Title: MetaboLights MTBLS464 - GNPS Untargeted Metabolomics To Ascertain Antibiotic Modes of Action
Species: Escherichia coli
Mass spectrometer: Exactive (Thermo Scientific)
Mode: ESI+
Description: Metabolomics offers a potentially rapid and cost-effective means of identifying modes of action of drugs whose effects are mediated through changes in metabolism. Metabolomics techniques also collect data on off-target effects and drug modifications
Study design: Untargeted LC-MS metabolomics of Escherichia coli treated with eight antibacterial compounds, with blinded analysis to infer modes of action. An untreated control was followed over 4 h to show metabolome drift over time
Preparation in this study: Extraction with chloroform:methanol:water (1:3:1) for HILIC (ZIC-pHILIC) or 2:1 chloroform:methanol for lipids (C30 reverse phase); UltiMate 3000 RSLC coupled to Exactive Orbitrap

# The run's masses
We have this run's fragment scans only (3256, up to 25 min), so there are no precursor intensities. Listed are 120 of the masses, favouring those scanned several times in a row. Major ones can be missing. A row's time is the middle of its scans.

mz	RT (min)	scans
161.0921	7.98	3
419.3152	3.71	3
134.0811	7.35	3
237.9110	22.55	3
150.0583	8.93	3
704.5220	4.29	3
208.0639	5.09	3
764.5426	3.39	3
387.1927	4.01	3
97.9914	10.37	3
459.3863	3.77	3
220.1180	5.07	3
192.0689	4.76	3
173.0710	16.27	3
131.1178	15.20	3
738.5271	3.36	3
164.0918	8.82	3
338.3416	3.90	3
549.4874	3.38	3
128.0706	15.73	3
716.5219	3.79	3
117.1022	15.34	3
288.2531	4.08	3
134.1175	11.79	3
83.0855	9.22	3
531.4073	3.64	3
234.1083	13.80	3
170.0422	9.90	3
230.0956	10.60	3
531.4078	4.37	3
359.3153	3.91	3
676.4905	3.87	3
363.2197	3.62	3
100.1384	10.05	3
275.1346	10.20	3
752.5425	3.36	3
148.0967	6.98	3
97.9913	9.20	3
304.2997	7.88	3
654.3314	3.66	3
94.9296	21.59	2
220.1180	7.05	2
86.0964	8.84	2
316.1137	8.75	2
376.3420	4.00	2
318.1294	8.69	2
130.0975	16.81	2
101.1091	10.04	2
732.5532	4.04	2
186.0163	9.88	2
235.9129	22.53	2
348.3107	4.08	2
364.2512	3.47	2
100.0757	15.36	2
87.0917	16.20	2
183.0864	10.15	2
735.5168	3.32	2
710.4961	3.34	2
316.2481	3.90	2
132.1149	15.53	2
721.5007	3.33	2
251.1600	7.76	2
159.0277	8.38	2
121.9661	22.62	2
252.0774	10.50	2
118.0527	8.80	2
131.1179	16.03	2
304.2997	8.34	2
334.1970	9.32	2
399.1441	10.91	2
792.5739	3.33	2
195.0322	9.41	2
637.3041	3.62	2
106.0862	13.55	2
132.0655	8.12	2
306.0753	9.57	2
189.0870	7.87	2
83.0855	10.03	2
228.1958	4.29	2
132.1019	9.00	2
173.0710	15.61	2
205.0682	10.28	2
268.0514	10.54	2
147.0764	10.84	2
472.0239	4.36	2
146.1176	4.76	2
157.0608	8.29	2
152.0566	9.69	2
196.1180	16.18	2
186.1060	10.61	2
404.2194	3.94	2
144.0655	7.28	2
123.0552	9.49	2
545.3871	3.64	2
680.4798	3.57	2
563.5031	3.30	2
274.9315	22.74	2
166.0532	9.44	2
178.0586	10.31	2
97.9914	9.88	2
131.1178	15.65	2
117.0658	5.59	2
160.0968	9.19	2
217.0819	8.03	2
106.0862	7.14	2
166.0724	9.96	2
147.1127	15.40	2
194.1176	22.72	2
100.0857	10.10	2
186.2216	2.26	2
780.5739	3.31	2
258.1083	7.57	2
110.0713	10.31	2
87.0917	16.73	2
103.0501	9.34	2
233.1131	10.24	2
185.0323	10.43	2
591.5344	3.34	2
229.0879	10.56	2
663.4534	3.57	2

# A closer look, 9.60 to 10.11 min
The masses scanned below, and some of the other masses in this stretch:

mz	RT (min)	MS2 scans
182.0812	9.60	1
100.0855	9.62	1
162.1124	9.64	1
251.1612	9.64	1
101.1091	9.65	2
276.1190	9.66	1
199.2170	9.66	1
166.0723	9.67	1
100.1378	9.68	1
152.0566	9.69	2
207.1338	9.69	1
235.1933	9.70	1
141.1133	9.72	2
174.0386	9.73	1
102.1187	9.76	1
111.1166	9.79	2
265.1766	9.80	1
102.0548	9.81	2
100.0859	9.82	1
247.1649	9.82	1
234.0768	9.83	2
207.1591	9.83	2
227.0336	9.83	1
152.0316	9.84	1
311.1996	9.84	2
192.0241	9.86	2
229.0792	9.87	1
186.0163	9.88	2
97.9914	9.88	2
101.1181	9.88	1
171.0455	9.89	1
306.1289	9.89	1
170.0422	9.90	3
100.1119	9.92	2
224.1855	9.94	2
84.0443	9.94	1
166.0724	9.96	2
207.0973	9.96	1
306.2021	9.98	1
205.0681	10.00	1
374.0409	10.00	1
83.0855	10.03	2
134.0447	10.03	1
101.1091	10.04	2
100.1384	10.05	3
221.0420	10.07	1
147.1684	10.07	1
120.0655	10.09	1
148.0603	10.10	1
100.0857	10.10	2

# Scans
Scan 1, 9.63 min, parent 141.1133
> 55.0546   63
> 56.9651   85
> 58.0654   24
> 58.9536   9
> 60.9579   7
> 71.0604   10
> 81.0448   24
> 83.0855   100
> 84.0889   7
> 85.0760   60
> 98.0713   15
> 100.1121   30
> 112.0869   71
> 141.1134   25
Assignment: Likely formula C6H12N4 ([M+H]+, ion C6H13N4+). Estimated probability 0.78.
Annotated peaks:
  55.0546: C4H7+
  58.0654: C3H8N+
  71.0604: C3H7N2+
  81.0448: C4H5N2+
  85.0760: C4H9N2+
  98.0713: C4H8N3+
  112.0869: C5H10N3+
  141.1134: C6H13N4+ (precursor)
Candidates for C6H12N4 [M+H]+, with the chance of each:
  Methenamine, C1N2CN3CN1CN(C2)C3 0.28
  1,3,5,7-tetrazatricyclo[5.1.1.13,5]decane, C1N2CN1CN1CN(C1)C2 0.17
  1,2,3,4,5,6,7,8-octahydropyrazino[2,3-b]pyrazine, C1CNC2=C(N1)NCCN2 0.09
  none of these 0.46

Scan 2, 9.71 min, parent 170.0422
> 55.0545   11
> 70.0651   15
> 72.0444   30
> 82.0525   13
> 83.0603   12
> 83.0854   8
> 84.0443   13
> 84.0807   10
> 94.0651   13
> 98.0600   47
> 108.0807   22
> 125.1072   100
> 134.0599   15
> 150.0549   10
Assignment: Ion formula probably C5H9NNaO4+. Another ion of the same compound would help confirm this. Some main peaks are unassigned, so the spectrum may be mixed.

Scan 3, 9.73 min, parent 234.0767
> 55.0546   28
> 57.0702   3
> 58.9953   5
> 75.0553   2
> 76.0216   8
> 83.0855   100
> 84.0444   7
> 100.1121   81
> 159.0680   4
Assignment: Composition C7H17NNaO4S+; not identified further. Another ion of the same compound would help confirm this. Estimated probability 0.96.
Annotated peaks:
  55.0546: C4H7+
  58.9953: C2H3S+
  76.0216: C2H6NS+
  83.0855: C6H11+
  84.0444: C4H6NO+
  100.1121: C6H14N+

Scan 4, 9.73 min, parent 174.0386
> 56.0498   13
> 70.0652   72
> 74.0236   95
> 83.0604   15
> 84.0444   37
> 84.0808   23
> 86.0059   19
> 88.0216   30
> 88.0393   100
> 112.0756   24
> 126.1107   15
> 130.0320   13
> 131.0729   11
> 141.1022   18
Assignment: Composition C5H5N5NaO+; not identified further. Another ion of the same compound would help confirm this. Some main peaks are unassigned, so the spectrum may be mixed.

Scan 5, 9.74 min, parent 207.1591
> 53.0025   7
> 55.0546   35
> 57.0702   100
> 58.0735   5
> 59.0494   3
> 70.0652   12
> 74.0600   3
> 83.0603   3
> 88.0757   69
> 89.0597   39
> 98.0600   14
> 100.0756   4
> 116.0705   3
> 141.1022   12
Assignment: Fragments with one fitting formula: 89.0597 C4H9O2+, 70.0652 C4H8N+, 57.0702 C4H9+.

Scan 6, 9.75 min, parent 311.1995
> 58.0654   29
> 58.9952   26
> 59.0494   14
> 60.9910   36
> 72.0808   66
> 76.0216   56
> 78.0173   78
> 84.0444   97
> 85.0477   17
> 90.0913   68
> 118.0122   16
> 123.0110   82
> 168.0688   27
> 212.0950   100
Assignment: Fragments with one fitting formula: 90.0913 C4H12NO+, 84.0444 C4H6NO+, 72.0808 C4H10N+, 59.0494 C3H7O+, 58.0654 C3H8N+.

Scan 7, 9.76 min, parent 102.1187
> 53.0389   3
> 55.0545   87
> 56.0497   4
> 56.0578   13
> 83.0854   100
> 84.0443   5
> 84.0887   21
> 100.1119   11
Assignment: Ion formula probably C6H14N+. The selected precursor is its M+2 isotope peak. Estimated probability 0.84.

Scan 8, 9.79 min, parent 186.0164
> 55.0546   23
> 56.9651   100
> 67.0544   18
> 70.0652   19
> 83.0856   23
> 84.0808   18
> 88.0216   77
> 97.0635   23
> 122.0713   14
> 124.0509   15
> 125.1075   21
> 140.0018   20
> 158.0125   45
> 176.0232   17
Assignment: No annotation.

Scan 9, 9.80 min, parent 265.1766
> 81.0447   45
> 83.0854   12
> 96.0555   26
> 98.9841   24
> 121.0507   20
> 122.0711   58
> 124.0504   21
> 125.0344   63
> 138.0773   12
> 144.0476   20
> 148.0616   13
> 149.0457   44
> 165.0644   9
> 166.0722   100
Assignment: Fragments with one fitting formula: 166.0722 C6H8N5O+, 149.0457 C6H5N4O+, 148.0616 C6H6N5+, 138.0773 C5H8N5+, 124.0504 C5H6N3O+, 122.0711 C6H8N3+, 121.0507 C5H5N4+, 96.0555 C4H6N3+, 83.0854 C6H11+.

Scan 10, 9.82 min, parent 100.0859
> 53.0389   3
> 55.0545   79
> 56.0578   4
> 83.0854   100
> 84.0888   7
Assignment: Fragments with one fitting formula: 55.0545 C4H7+.

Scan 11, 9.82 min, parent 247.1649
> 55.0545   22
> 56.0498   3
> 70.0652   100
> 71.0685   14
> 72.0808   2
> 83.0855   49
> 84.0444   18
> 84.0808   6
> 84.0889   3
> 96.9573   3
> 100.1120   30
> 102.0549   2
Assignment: Ion formula probably C11H23N2O4+. Estimated probability 0.75.
Annotated peaks:
  55.0545: C4H7+
  70.0652: C4H8N+
  83.0855: C6H11+
  84.0444: C4H6NO+
  84.0808: C5H10N+
  100.1120: C6H14N+

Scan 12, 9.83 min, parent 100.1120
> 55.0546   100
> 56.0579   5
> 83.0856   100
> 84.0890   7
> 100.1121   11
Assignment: Composition C6H14N+; not identified further. Estimated probability 1.00.
Annotated peaks:
  55.0546: C4H7+
  83.0856: C6H11+
  100.1121: C6H14N+ (precursor)

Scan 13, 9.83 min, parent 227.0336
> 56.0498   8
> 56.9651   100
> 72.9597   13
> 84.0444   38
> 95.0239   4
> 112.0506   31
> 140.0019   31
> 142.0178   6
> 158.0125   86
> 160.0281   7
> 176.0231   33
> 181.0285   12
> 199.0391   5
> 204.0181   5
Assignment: Mass differences fit CH2O2 to 181.0285. Fragments with one fitting formula: 112.0506 C4H6N3O+, 84.0444 C4H6NO+, 56.0498 C3H6N+.

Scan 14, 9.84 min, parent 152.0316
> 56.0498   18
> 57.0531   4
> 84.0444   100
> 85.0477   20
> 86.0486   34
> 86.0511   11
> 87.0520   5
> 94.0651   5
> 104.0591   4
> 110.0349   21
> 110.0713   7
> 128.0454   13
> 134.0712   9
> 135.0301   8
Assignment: Fragments with one fitting formula: 135.0301 C5H3N4O+, 110.0349 C4H4N3O+, 84.0444 C4H6NO+, 56.0498 C3H6N+.

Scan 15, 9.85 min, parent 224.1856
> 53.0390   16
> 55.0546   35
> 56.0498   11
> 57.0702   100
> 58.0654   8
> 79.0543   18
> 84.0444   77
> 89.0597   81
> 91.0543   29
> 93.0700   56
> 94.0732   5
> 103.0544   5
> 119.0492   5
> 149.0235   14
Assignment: Composition C10H26NO4+; not identified further. Estimated probability 1.00. Class: Organooxygen compounds.
Annotated peaks:
  53.0390: C4H5+
  55.0546: C4H7+
  57.0702: C4H9+
  79.0543: C6H7+
  89.0597: C4H9O2+
  91.0543: C7H7+
  93.0700: C7H9+

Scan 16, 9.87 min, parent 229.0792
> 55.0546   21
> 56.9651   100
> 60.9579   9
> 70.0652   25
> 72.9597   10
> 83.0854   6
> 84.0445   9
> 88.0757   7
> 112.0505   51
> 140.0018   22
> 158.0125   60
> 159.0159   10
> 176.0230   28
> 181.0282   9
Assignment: Fragments with one fitting formula: 112.0505 C4H6N3O+, 88.0757 C4H10NO+, 84.0445 C4H6NO+, 70.0652 C4H8N+.

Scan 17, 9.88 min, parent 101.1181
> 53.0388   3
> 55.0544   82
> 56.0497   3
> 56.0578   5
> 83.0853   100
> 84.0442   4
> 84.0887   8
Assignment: Unknown.

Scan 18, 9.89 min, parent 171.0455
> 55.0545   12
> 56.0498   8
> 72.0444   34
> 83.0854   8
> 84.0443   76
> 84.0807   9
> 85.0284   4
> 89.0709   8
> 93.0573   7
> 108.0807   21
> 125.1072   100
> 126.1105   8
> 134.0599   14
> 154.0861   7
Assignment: Fragments with one fitting formula: 108.0807 C7H10N+, 83.0854 C6H11+, 56.0498 C3H6N+.

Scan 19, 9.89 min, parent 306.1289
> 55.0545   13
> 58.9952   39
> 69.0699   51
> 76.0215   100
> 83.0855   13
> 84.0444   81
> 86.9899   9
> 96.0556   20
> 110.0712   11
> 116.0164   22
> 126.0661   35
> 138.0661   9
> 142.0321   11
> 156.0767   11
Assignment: Mass differences fit C6H12O6 to 126.0661. Fragments with one fitting formula: 156.0767 C6H10N3O2+, 138.0661 C6H8N3O+, 126.0661 C5H8N3O+, 110.0712 C5H8N3+, 96.0556 C4H6N3+, 84.0444 C4H6NO+, 83.0855 C6H11+, 69.0699 C5H9+, 55.0545 C4H7+.

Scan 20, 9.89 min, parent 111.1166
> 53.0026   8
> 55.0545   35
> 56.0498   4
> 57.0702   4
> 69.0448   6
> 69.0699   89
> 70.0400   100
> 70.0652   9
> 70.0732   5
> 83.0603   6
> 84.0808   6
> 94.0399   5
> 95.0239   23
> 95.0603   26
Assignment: Composition C8H15+; not identified further. Some main peaks are unassigned, so the spectrum may be mixed.

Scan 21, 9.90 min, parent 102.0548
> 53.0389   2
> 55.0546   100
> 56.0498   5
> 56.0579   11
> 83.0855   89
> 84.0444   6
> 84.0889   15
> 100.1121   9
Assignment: Ion formula probably C4H8NO2+. Some main peaks are unassigned, so the spectrum may be mixed.

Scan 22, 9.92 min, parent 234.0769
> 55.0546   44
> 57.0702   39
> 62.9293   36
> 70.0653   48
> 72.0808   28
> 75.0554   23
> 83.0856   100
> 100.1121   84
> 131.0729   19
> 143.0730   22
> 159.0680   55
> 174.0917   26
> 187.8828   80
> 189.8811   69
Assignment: Composition C7H17NNaO4S+; not identified further. Another ion of the same compound would help confirm this. Estimated probability 0.97.
Annotated peaks:
  55.0546: C4H7+
  57.0702: C4H9+
  70.0653: C4H8N+
  72.0808: C4H10N+
  83.0856: C6H11+
  100.1121: C6H14N+

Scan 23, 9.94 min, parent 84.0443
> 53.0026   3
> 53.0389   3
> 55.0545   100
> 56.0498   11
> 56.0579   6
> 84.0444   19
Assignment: Ion formula probably C4H6NO+. Another ion of the same compound would help confirm this. Some main peaks are unassigned, so the spectrum may be mixed.

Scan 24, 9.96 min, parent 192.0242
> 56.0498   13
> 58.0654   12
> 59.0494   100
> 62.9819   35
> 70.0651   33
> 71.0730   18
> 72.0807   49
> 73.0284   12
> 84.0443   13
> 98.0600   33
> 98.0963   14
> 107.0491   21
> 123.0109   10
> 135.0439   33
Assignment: Mass differences fit C5H7NO3 to 62.9819.

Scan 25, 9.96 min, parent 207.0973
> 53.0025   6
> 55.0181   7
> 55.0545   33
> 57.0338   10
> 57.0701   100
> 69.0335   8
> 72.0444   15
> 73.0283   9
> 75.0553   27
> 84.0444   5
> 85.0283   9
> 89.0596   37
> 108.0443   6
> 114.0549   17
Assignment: Ion formula probably C7H15N2O5+. Estimated probability 0.56.
Annotated peaks:
  53.0025: C3HO+
  55.0181: C3H3O+
  55.0545: C4H7+
  57.0338: C3H5O+
  57.0701: C4H9+
  69.0335: C4H5O+
  72.0444: C3H6NO+
  73.0283: C3H5O2+
  75.0553: C2H7N2O+
  84.0444: C4H6NO+
  85.0283: C4H5O2+
  89.0596: C4H9O2+
  108.0443: C6H6NO+
  114.0549: C5H8NO2+
Candidates for C7H14N2O5 [M+H]+, with the chance of each:
  [4-hydroxy-2-(hydroxymethyl)-5-methoxyoxolan-3-yl]urea, COC1OC(CO)C(NC(N)=O)C1O 0.14
  1-[3,4-dihydroxy-5-(hydroxymethyl)oxolan-2-yl]-3-methylurea, CNC(=O)NC1OC(CO)C(O)C1O 0.04
  none of these 0.82

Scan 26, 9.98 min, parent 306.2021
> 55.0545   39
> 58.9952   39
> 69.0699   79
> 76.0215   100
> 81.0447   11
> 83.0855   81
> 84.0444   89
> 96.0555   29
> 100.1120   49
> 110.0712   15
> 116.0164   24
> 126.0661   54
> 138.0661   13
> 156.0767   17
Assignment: Fragments with one fitting formula: 100.1120 C6H14N+, 96.0555 C4H6N3+, 84.0444 C4H6NO+, 83.0855 C6H11+, 81.0447 C4H5N2+, 69.0699 C5H9+, 55.0545 C4H7+.

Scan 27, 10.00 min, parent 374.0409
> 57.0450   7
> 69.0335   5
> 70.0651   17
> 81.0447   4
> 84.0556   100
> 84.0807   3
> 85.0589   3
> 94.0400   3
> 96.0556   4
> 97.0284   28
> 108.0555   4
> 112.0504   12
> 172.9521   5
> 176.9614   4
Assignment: Fragments with one fitting formula: 112.0504 C4H6N3O+, 97.0284 C5H5O2+, 84.0556 C3H6N3+, 70.0651 C4H8N+, 57.0450 C2H5N2+.

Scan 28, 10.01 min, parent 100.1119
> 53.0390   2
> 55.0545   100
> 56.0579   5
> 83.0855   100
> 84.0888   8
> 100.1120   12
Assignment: Composition C6H14N+; not identified further. Estimated probability 1.00.
Annotated peaks:
  55.0545: C4H7+
  83.0855: C6H11+
  100.1120: C6H14N+ (precursor)

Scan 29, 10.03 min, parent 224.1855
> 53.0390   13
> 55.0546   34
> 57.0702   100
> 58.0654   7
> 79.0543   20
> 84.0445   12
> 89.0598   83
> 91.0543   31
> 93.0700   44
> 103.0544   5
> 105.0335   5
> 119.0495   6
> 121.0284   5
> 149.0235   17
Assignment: Triethylene glycol monobutyl ether, CCCCOCCOCCOCCO; C10H22O4, [M+NH4]+. No standard was run. Estimated probability 0.96. Class: Organooxygen compounds.
Annotated peaks:
  53.0390: C4H5+
  55.0546: C4H7+
  57.0702: C4H9+ from *CCCC
  79.0543: C6H7+
  89.0598: C4H9O2+ from *CCOCCO
  91.0543: C7H7+
  93.0700: C7H9+
Candidates for C10H22O4 [M+NH4]+, with the chance of each:
  Triethylene glycol monobutyl ether, CCCCOCCOCCOCCO 0.96
  none of these 0.04

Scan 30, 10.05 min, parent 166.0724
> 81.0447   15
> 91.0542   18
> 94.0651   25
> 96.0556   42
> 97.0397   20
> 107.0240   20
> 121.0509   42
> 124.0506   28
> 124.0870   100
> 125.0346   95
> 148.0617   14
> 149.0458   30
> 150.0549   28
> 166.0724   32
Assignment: Likely formula C6H7N5O ([M+H]+, ion C6H8N5O+).

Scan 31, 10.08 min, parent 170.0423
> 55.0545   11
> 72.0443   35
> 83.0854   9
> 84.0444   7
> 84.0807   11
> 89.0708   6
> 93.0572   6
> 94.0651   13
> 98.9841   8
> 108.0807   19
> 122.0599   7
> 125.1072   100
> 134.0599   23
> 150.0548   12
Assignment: Composition C5H9NNaO4+; not identified further. Another ion of the same compound would help confirm this. Some main peaks are unassigned, so the spectrum may be mixed.

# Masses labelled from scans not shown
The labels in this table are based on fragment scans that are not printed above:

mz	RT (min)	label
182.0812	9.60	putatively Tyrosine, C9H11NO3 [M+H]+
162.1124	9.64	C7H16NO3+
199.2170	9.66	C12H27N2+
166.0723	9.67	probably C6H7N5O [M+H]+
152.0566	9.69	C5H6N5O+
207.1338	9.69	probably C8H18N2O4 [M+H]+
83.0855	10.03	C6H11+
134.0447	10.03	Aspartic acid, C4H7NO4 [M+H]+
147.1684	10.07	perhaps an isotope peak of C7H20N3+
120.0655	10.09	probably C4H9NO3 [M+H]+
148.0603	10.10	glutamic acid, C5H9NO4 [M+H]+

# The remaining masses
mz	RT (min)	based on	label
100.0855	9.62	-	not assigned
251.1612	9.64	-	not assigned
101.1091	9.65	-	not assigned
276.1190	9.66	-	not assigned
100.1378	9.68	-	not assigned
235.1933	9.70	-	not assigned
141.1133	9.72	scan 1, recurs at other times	probably C6H12N4 [M+H]+ (perhaps background, or a peak's tail)
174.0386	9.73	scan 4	probably C5H5N5NaO+ (the spectrum may be mixed)
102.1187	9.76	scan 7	perhaps an isotope peak of C6H14N+
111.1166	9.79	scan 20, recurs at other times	probably C8H15+ (the spectrum may be mixed) (perhaps background, or a peak's tail)
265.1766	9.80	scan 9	not assigned
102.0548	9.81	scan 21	tentatively C4H8NO2+ (the spectrum may be mixed)
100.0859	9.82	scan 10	not assigned
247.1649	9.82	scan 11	tentatively C11H23N2O4+
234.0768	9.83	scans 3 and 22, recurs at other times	probably C7H17NNaO4S+ (perhaps background, or a peak's tail)
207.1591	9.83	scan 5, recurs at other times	not assigned (perhaps background, or a peak's tail)
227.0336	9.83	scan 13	not assigned
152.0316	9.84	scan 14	not assigned
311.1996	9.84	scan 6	not assigned
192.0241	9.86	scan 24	not assigned
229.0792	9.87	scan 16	not assigned
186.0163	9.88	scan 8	not assigned
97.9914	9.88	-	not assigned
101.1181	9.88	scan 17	not assigned
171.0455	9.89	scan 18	not assigned
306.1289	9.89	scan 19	not assigned
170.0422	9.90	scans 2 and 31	tentatively C5H9NNaO4+ (the spectrum may be mixed)
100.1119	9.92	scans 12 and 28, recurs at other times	C6H14N+ (perhaps background, or a peak's tail)
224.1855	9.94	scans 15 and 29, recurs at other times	Triethylene glycol monobutyl ether, C10H22O4 [M+NH4]+, usually a lab contaminant (perhaps background, or a peak's tail)
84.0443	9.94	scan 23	tentatively C4H6NO+ (the spectrum may be mixed)
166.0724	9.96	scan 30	probably C6H7N5O [M+H]+
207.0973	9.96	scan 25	tentatively C7H15N2O5+
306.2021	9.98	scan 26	not assigned
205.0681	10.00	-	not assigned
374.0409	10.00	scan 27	not assigned
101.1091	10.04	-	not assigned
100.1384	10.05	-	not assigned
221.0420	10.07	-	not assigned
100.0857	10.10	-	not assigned